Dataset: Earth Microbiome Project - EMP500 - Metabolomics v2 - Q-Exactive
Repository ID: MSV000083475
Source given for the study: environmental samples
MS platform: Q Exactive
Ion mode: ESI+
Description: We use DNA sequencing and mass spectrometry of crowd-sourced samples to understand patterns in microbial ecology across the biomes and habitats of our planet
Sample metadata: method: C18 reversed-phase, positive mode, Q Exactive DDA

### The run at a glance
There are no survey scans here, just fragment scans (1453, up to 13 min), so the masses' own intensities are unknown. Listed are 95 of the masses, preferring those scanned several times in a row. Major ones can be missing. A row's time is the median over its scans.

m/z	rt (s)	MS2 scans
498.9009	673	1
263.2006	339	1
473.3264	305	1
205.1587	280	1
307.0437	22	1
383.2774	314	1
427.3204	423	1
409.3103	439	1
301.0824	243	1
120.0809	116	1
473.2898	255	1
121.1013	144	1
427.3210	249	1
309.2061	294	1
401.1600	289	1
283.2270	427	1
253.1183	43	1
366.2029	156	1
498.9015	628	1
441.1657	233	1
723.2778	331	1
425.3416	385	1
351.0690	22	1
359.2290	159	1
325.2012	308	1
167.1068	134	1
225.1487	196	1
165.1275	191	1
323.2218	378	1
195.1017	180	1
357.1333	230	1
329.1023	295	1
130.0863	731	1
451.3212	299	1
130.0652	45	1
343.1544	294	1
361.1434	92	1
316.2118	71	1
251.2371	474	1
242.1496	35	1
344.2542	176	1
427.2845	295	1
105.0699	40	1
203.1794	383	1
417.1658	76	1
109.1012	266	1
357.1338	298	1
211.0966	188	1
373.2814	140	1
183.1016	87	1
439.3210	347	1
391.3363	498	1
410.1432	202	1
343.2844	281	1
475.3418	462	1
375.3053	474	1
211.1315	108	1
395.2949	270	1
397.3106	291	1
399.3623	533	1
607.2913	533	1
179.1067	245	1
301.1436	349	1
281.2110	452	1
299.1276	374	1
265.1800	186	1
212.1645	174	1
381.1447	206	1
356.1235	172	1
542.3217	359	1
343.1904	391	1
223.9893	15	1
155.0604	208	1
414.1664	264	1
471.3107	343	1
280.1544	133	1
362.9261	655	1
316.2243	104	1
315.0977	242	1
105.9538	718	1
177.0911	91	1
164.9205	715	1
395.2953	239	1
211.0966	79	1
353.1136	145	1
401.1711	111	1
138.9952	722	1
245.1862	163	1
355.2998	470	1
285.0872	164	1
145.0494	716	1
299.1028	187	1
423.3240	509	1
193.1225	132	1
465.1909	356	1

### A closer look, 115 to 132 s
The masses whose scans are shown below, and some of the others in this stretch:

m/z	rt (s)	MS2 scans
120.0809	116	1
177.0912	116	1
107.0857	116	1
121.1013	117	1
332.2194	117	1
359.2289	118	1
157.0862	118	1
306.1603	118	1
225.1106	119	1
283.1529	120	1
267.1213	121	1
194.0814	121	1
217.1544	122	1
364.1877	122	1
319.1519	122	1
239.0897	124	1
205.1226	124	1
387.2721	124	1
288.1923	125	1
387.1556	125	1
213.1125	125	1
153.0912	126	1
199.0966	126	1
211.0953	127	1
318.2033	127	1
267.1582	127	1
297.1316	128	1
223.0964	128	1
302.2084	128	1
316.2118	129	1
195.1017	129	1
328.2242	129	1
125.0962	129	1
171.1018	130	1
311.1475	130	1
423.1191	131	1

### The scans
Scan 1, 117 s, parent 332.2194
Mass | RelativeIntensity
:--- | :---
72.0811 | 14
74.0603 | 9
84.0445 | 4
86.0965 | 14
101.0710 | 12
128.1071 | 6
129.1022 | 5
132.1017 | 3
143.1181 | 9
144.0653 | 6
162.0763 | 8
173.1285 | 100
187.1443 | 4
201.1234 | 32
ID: C15H30N3O5+; most likely C15H29N3O5 as [M+H]+. No structure assigned. (p = 0.96).
Peak assignments:
  72.0811 C4H10N+
  74.0603 C3H8NO+
  84.0445 C4H6NO+
  86.0965 C5H12N+
  101.0710 C4H9N2O+
  128.1071 C7H14NO+
  129.1022 C6H13N2O+
  143.1181 C7H15N2O+ (loss of C8H15NO4)
  144.0653 C6H10NO3+ (loss of C9H20N2O2)
  162.0763 C6H12NO4+ (loss of C9H18N2O)
  173.1285 C8H17N2O2+ (loss of C7H13NO3)
  201.1234 C9H17N2O3+ (loss of C6H13NO2)
Candidates for C15H29N3O5 [M+H]+, with the chance of each:
  Thr-Val-Leu, CC(C)CC(NC(=O)C(NC(=O)C(N)C(C)O)C(C)C)C(=O)O, p=20%
  Thr-Val-Ile, CCC(C)C(NC(=O)C(NC(=O)C(N)C(C)O)C(C)C)C(=O)O, p=14%
  something else, p=66%

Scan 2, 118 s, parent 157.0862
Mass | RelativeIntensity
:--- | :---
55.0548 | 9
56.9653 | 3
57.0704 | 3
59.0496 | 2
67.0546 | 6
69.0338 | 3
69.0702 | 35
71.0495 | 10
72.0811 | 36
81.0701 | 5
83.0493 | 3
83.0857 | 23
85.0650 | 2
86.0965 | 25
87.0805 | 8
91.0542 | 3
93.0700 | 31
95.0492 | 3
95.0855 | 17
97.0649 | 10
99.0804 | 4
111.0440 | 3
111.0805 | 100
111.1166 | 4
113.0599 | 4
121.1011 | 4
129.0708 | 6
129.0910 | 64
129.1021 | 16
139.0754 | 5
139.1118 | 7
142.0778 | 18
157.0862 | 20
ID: Losses from the precursor: CO to 129.0910, CH2O2 to 111.0805, CH2O2 + H2O to 93.0700, C2H2O3 to 83.0857. Fragments with one fitting formula: 139.0754 C8H11O2+, 129.0910 C7H13O2+, 111.0805 C7H11O+, 97.0649 C6H9O+, 95.0855 C7H11+, 93.0700 C7H9+, 87.0805 C5H11O+, 83.0857 C6H11+, 81.0701 C6H9+, 71.0495 C4H7O+, 69.0702 C5H9+, 67.0546 C5H7+.

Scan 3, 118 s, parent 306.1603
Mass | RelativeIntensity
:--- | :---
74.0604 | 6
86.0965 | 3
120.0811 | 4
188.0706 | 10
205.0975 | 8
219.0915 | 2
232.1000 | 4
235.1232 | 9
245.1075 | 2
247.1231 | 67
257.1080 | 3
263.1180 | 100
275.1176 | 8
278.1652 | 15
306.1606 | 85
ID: C19H20N3O+; most likely C19H19N3O as [M+H]+. No structure assigned. (p = 0.83).
Peak assignments:
  74.0604 C3H8NO+
  235.1232 C16H15N2+ (loss of C3H5NO)
  247.1231 C17H15N2+ (loss of C2H5NO)
  263.1180 C17H15N2O+ (loss of C2H5N)
  275.1176 C18H15N2O+ (loss of CH5N)
  278.1652 C18H20N3+ (loss of CO)
  306.1606 C19H20N3O+ precursor

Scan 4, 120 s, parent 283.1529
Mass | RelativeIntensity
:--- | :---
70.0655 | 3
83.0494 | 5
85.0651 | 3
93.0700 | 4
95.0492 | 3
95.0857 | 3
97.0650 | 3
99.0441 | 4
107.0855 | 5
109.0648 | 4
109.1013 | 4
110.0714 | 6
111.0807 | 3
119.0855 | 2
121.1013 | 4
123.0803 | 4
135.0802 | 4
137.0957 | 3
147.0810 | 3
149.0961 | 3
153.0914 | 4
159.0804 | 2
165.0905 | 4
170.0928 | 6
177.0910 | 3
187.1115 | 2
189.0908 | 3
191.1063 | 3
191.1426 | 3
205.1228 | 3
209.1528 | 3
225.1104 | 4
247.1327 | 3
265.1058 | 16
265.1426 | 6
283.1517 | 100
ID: Losses from the precursor: H2O to 265.1426, 2 H2O to 247.1327, C2H2O3 to 209.1528, C6H10O4 to 137.0957. Fragments with one fitting formula: 170.0928 C7H12N3O2+, 153.0914 C9H13O2+, 149.0961 C10H13O+, 137.0957 C9H13O+, 135.0802 C9H11O+, 123.0803 C8H11O+, 119.0855 C9H11+, 111.0807 C7H11O+, 110.0714 C5H8N3+, 109.1013 C8H13+, 109.0648 C7H9O+, 107.0855 C8H11+, 99.0441 C5H7O2+, 97.0650 C6H9O+, 95.0857 C7H11+, 95.0492 C6H7O+, 93.0700 C7H9+, 85.0651 C5H9O+, 83.0494 C5H7O+, 70.0655 C4H8N+.

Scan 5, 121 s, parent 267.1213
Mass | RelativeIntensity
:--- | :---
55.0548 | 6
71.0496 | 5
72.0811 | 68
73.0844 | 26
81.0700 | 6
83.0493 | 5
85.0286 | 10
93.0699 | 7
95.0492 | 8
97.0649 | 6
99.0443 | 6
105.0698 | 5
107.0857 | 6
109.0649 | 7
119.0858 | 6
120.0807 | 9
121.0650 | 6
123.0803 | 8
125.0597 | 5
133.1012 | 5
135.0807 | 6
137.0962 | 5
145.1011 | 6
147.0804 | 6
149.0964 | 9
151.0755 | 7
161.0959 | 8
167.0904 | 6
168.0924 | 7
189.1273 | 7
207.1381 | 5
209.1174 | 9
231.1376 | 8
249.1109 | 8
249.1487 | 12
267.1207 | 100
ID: Losses from the precursor: H2O to 249.1109. Fragments with one fitting formula: 151.0755 C9H11O2+, 149.0964 C10H13O+, 137.0962 C9H13O+, 135.0807 C9H11O+, 125.0597 C7H9O2+, 123.0803 C8H11O+, 121.0650 C8H9O+, 120.0807 C8H10N+, 119.0858 C9H11+, 109.0649 C7H9O+, 107.0857 C8H11+, 105.0698 C8H9+, 99.0443 C5H7O2+, 97.0649 C6H9O+, 95.0492 C6H7O+, 93.0699 C7H9+, 85.0286 C4H5O2+, 83.0493 C5H7O+, 81.0700 C6H9+, 72.0811 C4H10N+, 71.0496 C4H7O+, 55.0548 C4H7+.

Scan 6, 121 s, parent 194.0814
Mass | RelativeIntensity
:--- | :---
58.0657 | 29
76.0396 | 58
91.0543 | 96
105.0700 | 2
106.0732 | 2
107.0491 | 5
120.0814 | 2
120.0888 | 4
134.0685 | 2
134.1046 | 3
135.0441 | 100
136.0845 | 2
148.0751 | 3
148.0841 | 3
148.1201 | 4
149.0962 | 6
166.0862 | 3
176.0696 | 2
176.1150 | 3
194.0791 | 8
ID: Likely Phenylacetylglycine, O=C(O)CNC(=O)Cc1ccccc1 (C10H11NO3, [M+H]+). (p = 0.90).
Peak assignments:
  58.0657 C3H8N+ (loss of C7H4O3)
  76.0396 C2H6NO2+ (loss of C8H6O)
  91.0543 C7H7+ benzyl/tropylium
  107.0491 C7H7O+ (loss of C3H5NO2)
  135.0441 C8H7O2+ (loss of C2H5NO)
  194.0791 C10H12NO3+ precursor
Candidates for C10H11NO3 [M+H]+, with the chance of each:
  Phenylacetylglycine, O=C(O)CNC(=O)Cc1ccccc1, p=90%
  something else, p=10%

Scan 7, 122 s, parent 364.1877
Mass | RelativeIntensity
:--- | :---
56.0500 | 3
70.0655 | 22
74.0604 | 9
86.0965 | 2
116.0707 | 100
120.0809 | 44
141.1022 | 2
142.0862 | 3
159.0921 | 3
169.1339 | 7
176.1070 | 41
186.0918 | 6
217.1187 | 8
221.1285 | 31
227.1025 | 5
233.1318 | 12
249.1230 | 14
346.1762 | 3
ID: Likely Phe-Thr-Pro, CC(O)C(NC(=O)C(N)Cc1ccccc1)C(=O)N1CCCC1C(=O)O or a close isomer (C18H25N3O5, [M+H]+). (p = 0.74).
Peak assignments:
  70.0655 C4H8N+
  74.0604 C3H8NO+
  116.0707 C5H10NO2+
  120.0809 C8H10N+
  169.1339 C9H17N2O+ (loss of C9H9NO4)
  176.1070 C11H14NO+ (loss of C7H12N2O4)
  186.0918 C12H12NO+ (loss of C6H14N2O4)
  217.1187 C9H17N2O4+ (loss of C9H9NO)
  221.1285 C12H17N2O2+ (loss of C6H9NO3)
  227.1025 C10H15N2O4+ (loss of C8H11NO)
  249.1230 C13H17N2O3+ (loss of C5H9NO2)

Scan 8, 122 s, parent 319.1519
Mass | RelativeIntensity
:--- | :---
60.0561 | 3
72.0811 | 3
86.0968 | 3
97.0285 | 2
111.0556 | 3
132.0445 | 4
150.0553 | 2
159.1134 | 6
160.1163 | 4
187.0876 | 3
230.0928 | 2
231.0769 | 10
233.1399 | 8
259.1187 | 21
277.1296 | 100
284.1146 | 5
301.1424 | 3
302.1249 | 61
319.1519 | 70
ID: Best ion formula, uncertain: C14H19N6O3+. (p = 0.77).
Peak assignments:
  132.0445 C8H6NO+ (loss of C6H13N5O2)
  159.1134 C7H15N2O2+ (loss of C7H4N4O)
  231.0769 C12H11N2O3+ (loss of C2H8N4)
  233.1399 C12H17N4O+ (loss of C2H2N2O2)
  259.1187 C13H15N4O2+ (loss of CH4N2O)
  277.1296 C13H17N4O3+ (loss of CH2N2)
  284.1146 C14H14N5O2+ (loss of H2O + NH3)
  302.1249 C14H16N5O3+ (loss of NH3)
  319.1519 C14H19N6O3+ precursor

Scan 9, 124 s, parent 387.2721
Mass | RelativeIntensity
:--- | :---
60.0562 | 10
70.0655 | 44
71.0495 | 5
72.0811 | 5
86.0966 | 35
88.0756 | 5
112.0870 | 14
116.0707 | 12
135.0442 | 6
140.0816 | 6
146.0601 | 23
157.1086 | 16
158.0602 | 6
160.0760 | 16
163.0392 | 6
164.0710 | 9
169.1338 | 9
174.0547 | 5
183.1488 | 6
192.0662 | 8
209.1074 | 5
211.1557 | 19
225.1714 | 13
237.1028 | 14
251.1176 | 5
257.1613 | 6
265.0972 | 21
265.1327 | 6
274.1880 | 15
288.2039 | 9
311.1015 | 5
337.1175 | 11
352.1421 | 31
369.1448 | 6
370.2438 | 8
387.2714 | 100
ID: Best ion formula, uncertain: C17H35N6O4+. (p = 0.80).
Peak assignments:
  70.0655 C4H8N+
  71.0495 C4H7O+
  72.0811 C4H10N+
  86.0966 C5H12N+
  88.0756 C4H10NO+
  112.0870 C5H10N3+
  116.0707 C5H10NO2+
  135.0442 C8H7O2+
  140.0816 C6H10N3O+
  146.0601 C9H8NO+
  157.1086 C6H13N4O+
  158.0602 C10H8NO+
  160.0760 C10H10NO+
  163.0392 C9H7O3+
  164.0710 C9H10NO2+
  169.1338 C9H17N2O+
  174.0547 C10H8NO2+
  183.1488 C10H19N2O+
  192.0662 C10H10NO3+
  209.1074 C14H13N2+
  211.1557 C10H19N4O+ (loss of C7H16N2O3)
  225.1714 C11H21N4O+ (loss of C6H14N2O3)
  257.1613 C11H21N4O3+ (loss of C6H14N2O)
  274.1880 C11H24N5O3+ (loss of C6H11NO)
  288.2039 C12H26N5O3+ (loss of C5H9NO)
  370.2438 C17H32N5O4+ (loss of NH3)
  387.2714 C17H35N6O4+ precursor
Candidates for C17H34N6O4 [M+H]+, with the chance of each:
  Arg-Val-Ile, CCC(C)C(NC(=O)C(NC(=O)C(N)CCCN=C(N)N)C(C)C)C(=O)O, p=14%
  Val-Arg-Ile, CCC(C)C(NC(=O)C(CCCN=C(N)N)NC(=O)C(N)C(C)C)C(=O)O, p=11%
  Ile-Arg-Val, CCC(C)C(N)C(=O)NC(CCCN=C(N)N)C(=O)NC(C(=O)O)C(C)C, p=11%
  Arg-Ile-Val, CCC(C)C(NC(=O)C(N)CCCN=C(N)N)C(=O)NC(C(=O)O)C(C)C, p=8%
  something else, p=56%

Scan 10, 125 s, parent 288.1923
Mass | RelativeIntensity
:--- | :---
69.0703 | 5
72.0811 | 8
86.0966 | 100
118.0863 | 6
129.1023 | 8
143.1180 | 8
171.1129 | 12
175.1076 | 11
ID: [M+H]+ of C13H25N3O4; a weak lead is Ile-Gly-Val, CCC(C)C(N)C(=O)NCC(=O)NC(C(=O)O)C(C)C or something close to it. (p = 0.57).
Peak assignments:
  69.0703 C5H9+
  72.0811 C4H10N+
  86.0966 C5H12N+
  118.0863 C5H12NO2+ (loss of C8H14N2O2)
  129.1023 C6H13N2O+ (loss of C7H13NO3)
  143.1180 C7H15N2O+ (loss of C6H11NO3)
  171.1129 C8H15N2O2+ (loss of C5H11NO2)
  175.1076 C7H15N2O3+ (loss of C6H11NO)

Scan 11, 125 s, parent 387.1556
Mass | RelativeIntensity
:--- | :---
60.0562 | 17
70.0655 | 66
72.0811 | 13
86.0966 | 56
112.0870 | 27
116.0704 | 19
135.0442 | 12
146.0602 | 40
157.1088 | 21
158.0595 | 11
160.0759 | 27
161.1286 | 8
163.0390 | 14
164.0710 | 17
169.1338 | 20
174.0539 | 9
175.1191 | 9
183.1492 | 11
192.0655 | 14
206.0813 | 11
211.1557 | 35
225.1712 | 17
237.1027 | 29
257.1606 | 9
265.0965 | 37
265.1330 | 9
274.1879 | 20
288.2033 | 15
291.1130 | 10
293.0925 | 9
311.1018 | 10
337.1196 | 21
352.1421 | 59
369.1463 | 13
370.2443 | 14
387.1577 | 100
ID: Fragments with one fitting formula: 169.1338 C9H17N2O+, 161.1286 C7H17N2O2+, 157.1088 C6H13N4O+, 116.0704 C5H10NO2+, 112.0870 C5H10N3+, 86.0966 C5H12N+, 72.0811 C4H10N+, 70.0655 C4H8N+.

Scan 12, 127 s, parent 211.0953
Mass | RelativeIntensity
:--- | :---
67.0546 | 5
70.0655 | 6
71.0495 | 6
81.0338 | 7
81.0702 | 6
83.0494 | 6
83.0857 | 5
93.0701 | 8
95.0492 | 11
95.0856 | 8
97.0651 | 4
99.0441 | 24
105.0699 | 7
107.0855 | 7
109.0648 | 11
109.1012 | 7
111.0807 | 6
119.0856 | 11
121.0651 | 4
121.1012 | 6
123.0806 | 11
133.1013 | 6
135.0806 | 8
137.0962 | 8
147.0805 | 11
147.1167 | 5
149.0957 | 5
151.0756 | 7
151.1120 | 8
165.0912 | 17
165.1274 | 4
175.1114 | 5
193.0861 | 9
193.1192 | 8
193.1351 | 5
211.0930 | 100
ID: Fragments with one fitting formula: 165.0912 C10H13O2+, 151.1120 C10H15O+, 151.0756 C9H11O2+, 149.0957 C10H13O+, 137.0962 C9H13O+, 135.0806 C9H11O+, 123.0806 C8H11O+, 121.0651 C8H9O+, 119.0856 C9H11+, 111.0807 C7H11O+, 109.1012 C8H13+, 109.0648 C7H9O+, 107.0855 C8H11+, 105.0699 C8H9+, 99.0441 C5H7O2+, 97.0651 C6H9O+, 95.0856 C7H11+, 95.0492 C6H7O+, 93.0701 C7H9+, 83.0857 C6H11+, 83.0494 C5H7O+, 81.0702 C6H9+, 81.0338 C5H5O+, 71.0495 C4H7O+, 70.0655 C4H8N+, 67.0546 C5H7+.

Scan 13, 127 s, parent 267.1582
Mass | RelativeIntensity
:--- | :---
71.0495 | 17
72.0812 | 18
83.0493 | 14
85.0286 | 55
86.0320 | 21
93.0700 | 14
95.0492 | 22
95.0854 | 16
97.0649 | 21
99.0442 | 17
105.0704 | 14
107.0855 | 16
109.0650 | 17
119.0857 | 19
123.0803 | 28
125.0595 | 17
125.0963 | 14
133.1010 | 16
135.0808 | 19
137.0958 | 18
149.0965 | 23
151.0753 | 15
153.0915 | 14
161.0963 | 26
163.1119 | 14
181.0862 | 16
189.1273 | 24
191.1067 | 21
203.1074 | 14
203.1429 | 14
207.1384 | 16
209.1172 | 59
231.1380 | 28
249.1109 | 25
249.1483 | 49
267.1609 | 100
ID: Losses from the precursor: H2O to 249.1483, 2 H2O to 231.1380, CH2O2 + H2O to 203.1429. Fragments with one fitting formula: 163.1119 C11H15O+, 153.0915 C9H13O2+, 149.0965 C10H13O+, 137.0958 C9H13O+, 135.0808 C9H11O+, 125.0963 C8H13O+, 125.0595 C7H9O2+, 123.0803 C8H11O+, 119.0857 C9H11+, 109.0650 C7H9O+, 107.0855 C8H11+, 105.0704 C8H9+, 99.0442 C5H7O2+, 97.0649 C6H9O+, 95.0854 C7H11+, 95.0492 C6H7O+, 93.0700 C7H9+, 85.0286 C4H5O2+, 83.0493 C5H7O+, 72.0812 C4H10N+, 71.0495 C4H7O+.

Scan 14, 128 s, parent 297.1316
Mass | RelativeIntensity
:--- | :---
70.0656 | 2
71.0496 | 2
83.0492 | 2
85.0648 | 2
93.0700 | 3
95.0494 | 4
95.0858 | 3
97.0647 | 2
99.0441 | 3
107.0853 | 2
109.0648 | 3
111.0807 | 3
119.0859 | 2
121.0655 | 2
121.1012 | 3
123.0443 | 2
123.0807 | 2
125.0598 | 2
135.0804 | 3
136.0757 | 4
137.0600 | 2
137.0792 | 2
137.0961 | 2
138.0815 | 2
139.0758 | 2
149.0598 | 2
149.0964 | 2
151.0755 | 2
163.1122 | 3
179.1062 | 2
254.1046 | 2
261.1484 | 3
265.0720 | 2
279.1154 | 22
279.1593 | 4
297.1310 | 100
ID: Best ion formula, uncertain: C13H22NaO6+. This scan alone may not settle the call.

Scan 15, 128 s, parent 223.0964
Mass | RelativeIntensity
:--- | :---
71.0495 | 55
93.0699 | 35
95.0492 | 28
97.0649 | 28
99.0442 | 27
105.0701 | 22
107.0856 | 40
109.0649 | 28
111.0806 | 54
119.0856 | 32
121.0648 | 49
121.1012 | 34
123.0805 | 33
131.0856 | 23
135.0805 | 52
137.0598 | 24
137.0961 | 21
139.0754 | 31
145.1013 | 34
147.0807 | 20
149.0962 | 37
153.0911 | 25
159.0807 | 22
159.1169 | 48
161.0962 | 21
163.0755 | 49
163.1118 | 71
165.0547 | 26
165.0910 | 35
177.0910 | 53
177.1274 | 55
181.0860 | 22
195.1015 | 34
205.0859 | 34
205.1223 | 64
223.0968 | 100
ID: C12H15O4+; most likely C12H14O4 as [M+H]+. No structure assigned. (p = 0.80).
Peak assignments:
  71.0495 C4H7O+ (loss of C8H8O3)
  93.0699 C7H9+ (loss of C5H6O4)
  95.0492 C6H7O+ (loss of C6H8O3)
  97.0649 C6H9O+ (loss of C6H6O3)
  99.0442 C5H7O2+ (loss of C7H8O2)
  105.0701 C8H9+ (loss of C4H6O4)
  107.0856 C8H11+ (loss of C4H4O4)
  109.0649 C7H9O+ (loss of C5H6O3)
  111.0806 C7H11O+ (loss of C5H4O3)
  119.0856 C9H11+ (loss of C3H4O4)
  121.0648 C8H9O+ (loss of C4H6O3)
  123.0805 C8H11O+ (loss of C4H4O3)
  131.0856 C10H11+ (loss of C2H4O4)
  135.0805 C9H11O+ (loss of C3H4O3)
  137.0598 C8H9O2+ (loss of C4H6O2)
  137.0961 C9H13O+ (loss of C3H2O3)
  139.0754 C8H11O2+ (loss of C4H4O2)
  147.0807 C10H11O+ (loss of C2H4O3)
  149.0962 C10H13O+ (loss of C2H2O3)
  153.0911 C9H13O2+ (loss of C3H2O2)
  159.0807 C11H11O+ (loss of CH2O2 + H2O)
  161.0962 C11H13O+ (loss of CH2O3)
  163.0755 C10H11O2+ (loss of C2H4O2)
  165.0547 C9H9O3+ (loss of C3H6O)
  165.0910 C10H13O2+ (loss of C2H2O2)
  177.0910 C11H13O2+ (loss of CH2O2)
  181.0860 C10H13O3+ (loss of C2H2O)
  195.1015 C11H15O3+ (loss of CO)
  205.0859 C12H13O3+ (loss of H2O)
  223.0968 C12H15O4+ precursor

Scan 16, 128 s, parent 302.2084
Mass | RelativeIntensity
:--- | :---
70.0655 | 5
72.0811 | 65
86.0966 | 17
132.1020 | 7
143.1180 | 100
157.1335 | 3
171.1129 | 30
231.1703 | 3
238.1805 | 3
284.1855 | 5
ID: C14H28N3O4+; most likely C14H27N3O4 as [M+H]+. No structure assigned. (p = 1.00).
Peak assignments:
  70.0655 C4H8N+
  72.0811 C4H10N+
  86.0966 C5H12N+
  132.1020 C6H14NO2+ (loss of C8H14N2O2)
  143.1180 C7H15N2O+ (loss of C7H13NO3)
  171.1129 C8H15N2O2+ (loss of C6H13NO2)
Candidates for C14H27N3O4 [M+H]+, with the chance of each:
  Ala-Val-Ile, CCC(C)C(NC(=O)C(NC(=O)C(C)N)C(C)C)C(=O)O, p=18%
  Ala-Val-Leu, CC(C)CC(NC(=O)C(NC(=O)C(C)N)C(C)C)C(=O)O, p=12%
  something else, p=70%

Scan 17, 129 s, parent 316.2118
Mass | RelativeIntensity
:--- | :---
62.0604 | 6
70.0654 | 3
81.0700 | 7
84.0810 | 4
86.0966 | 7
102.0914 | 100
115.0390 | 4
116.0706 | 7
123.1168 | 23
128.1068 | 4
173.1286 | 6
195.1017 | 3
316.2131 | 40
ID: C16H30NO5+; most likely C16H29NO5 as [M+H]+. No structure assigned. (p = 0.96).
Peak assignments:
  62.0604 C2H8NO+
  81.0700 C6H9+
  84.0810 C5H10N+
  86.0966 C5H12N+
  102.0914 C5H12NO+
  115.0390 C5H7O3+
  116.0706 C5H10NO2+
  123.1168 C9H15+ (loss of C7H15NO5)
  316.2131 C16H30NO5+ precursor
Candidates for C16H29NO5 [M+H]+, with the chance of each:
  COC(=O)CCC(=O)OCCN1C(C)(C)CC(O)CC1(C)C, p=10%
  CC1(C)CC(OC(=O)CCCC(=O)O)CC(C)(C)N1CCO (in silico), p=4%
  COC(=O)CCC(=O)OC1CC(C)(C)N(CCO)C(C)(C)C1 (in silico), p=4%
  something else, p=82%

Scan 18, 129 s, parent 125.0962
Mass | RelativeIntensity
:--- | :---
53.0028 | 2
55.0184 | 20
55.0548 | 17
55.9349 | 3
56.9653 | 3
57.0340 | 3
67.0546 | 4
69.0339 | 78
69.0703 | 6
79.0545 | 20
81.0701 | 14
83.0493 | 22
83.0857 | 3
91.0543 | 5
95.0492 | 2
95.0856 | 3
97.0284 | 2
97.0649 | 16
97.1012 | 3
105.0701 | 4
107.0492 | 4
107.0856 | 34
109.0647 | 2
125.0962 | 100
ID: Ion formula C8H13O+; adduct and structure open. (p = 1.00).
Peak assignments:
  55.0184 C3H3O+ (loss of C5H10)
  55.0548 C4H7+ (loss of C4H6O)
  67.0546 C5H7+ (loss of C3H6O)
  69.0339 C4H5O+ (loss of C4H8)
  69.0703 C5H9+ (loss of C3H4O)
  79.0545 C6H7+ (loss of C2H6O)
  81.0701 C6H9+ (loss of C2H4O)
  83.0493 C5H7O+ (loss of C3H6)
  91.0543 C7H7+
  97.0649 C6H9O+ (loss of C2H4)
  107.0856 C8H11+ (loss of H2O)
  125.0962 C8H13O+ precursor

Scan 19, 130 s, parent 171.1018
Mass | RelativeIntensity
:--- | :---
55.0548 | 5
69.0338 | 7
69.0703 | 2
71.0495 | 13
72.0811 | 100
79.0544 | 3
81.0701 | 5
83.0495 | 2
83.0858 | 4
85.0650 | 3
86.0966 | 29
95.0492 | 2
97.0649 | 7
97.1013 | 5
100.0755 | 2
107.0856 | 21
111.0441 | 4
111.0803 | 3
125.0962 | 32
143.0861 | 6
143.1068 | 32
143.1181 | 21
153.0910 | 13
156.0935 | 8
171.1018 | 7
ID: Losses from the precursor: H2O to 153.0910, CO to 143.1068, CH2O2 to 125.0962, CH2O2 + H2O to 107.0856. Fragments with one fitting formula: 153.0910 C9H13O2+, 143.1068 C8H15O2+, 125.0962 C8H13O+, 107.0856 C8H11+, 97.0649 C6H9O+, 71.0495 C4H7O+, 69.0338 C4H5O+.

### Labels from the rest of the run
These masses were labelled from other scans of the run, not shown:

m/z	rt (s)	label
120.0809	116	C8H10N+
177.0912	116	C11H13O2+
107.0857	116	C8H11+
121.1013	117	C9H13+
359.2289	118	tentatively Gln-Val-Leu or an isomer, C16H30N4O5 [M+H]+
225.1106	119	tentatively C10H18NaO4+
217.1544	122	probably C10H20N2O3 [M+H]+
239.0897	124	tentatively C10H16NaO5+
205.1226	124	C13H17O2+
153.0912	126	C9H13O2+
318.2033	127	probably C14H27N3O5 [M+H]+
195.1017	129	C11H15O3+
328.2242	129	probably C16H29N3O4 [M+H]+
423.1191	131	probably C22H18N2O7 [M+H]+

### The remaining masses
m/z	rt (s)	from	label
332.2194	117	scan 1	probably C15H29N3O5 [M+H]+
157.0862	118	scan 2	unknown
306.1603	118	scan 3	probably C19H19N3O [M+H]+
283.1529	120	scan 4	unknown
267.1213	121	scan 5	unknown
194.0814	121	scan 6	likely Phenylacetylglycine, C10H11NO3 [M+H]+
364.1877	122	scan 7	likely Phe-Thr-Pro or an isomer, C18H25N3O5 [M+H]+
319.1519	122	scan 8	tentatively C14H19N6O3+
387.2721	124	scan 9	tentatively C17H35N6O4+
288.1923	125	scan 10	tentatively Ile-Gly-Val or an isomer, C13H25N3O4 [M+H]+
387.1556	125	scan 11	unknown
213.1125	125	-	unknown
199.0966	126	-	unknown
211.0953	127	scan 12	unknown
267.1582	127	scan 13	unknown
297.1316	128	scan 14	tentatively C13H22NaO6+
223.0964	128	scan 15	probably C12H14O4 [M+H]+
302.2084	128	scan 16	probably C14H27N3O4 [M+H]+
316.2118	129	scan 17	probably C16H29NO5 [M+H]+
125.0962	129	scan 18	C8H13O+
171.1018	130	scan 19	unknown
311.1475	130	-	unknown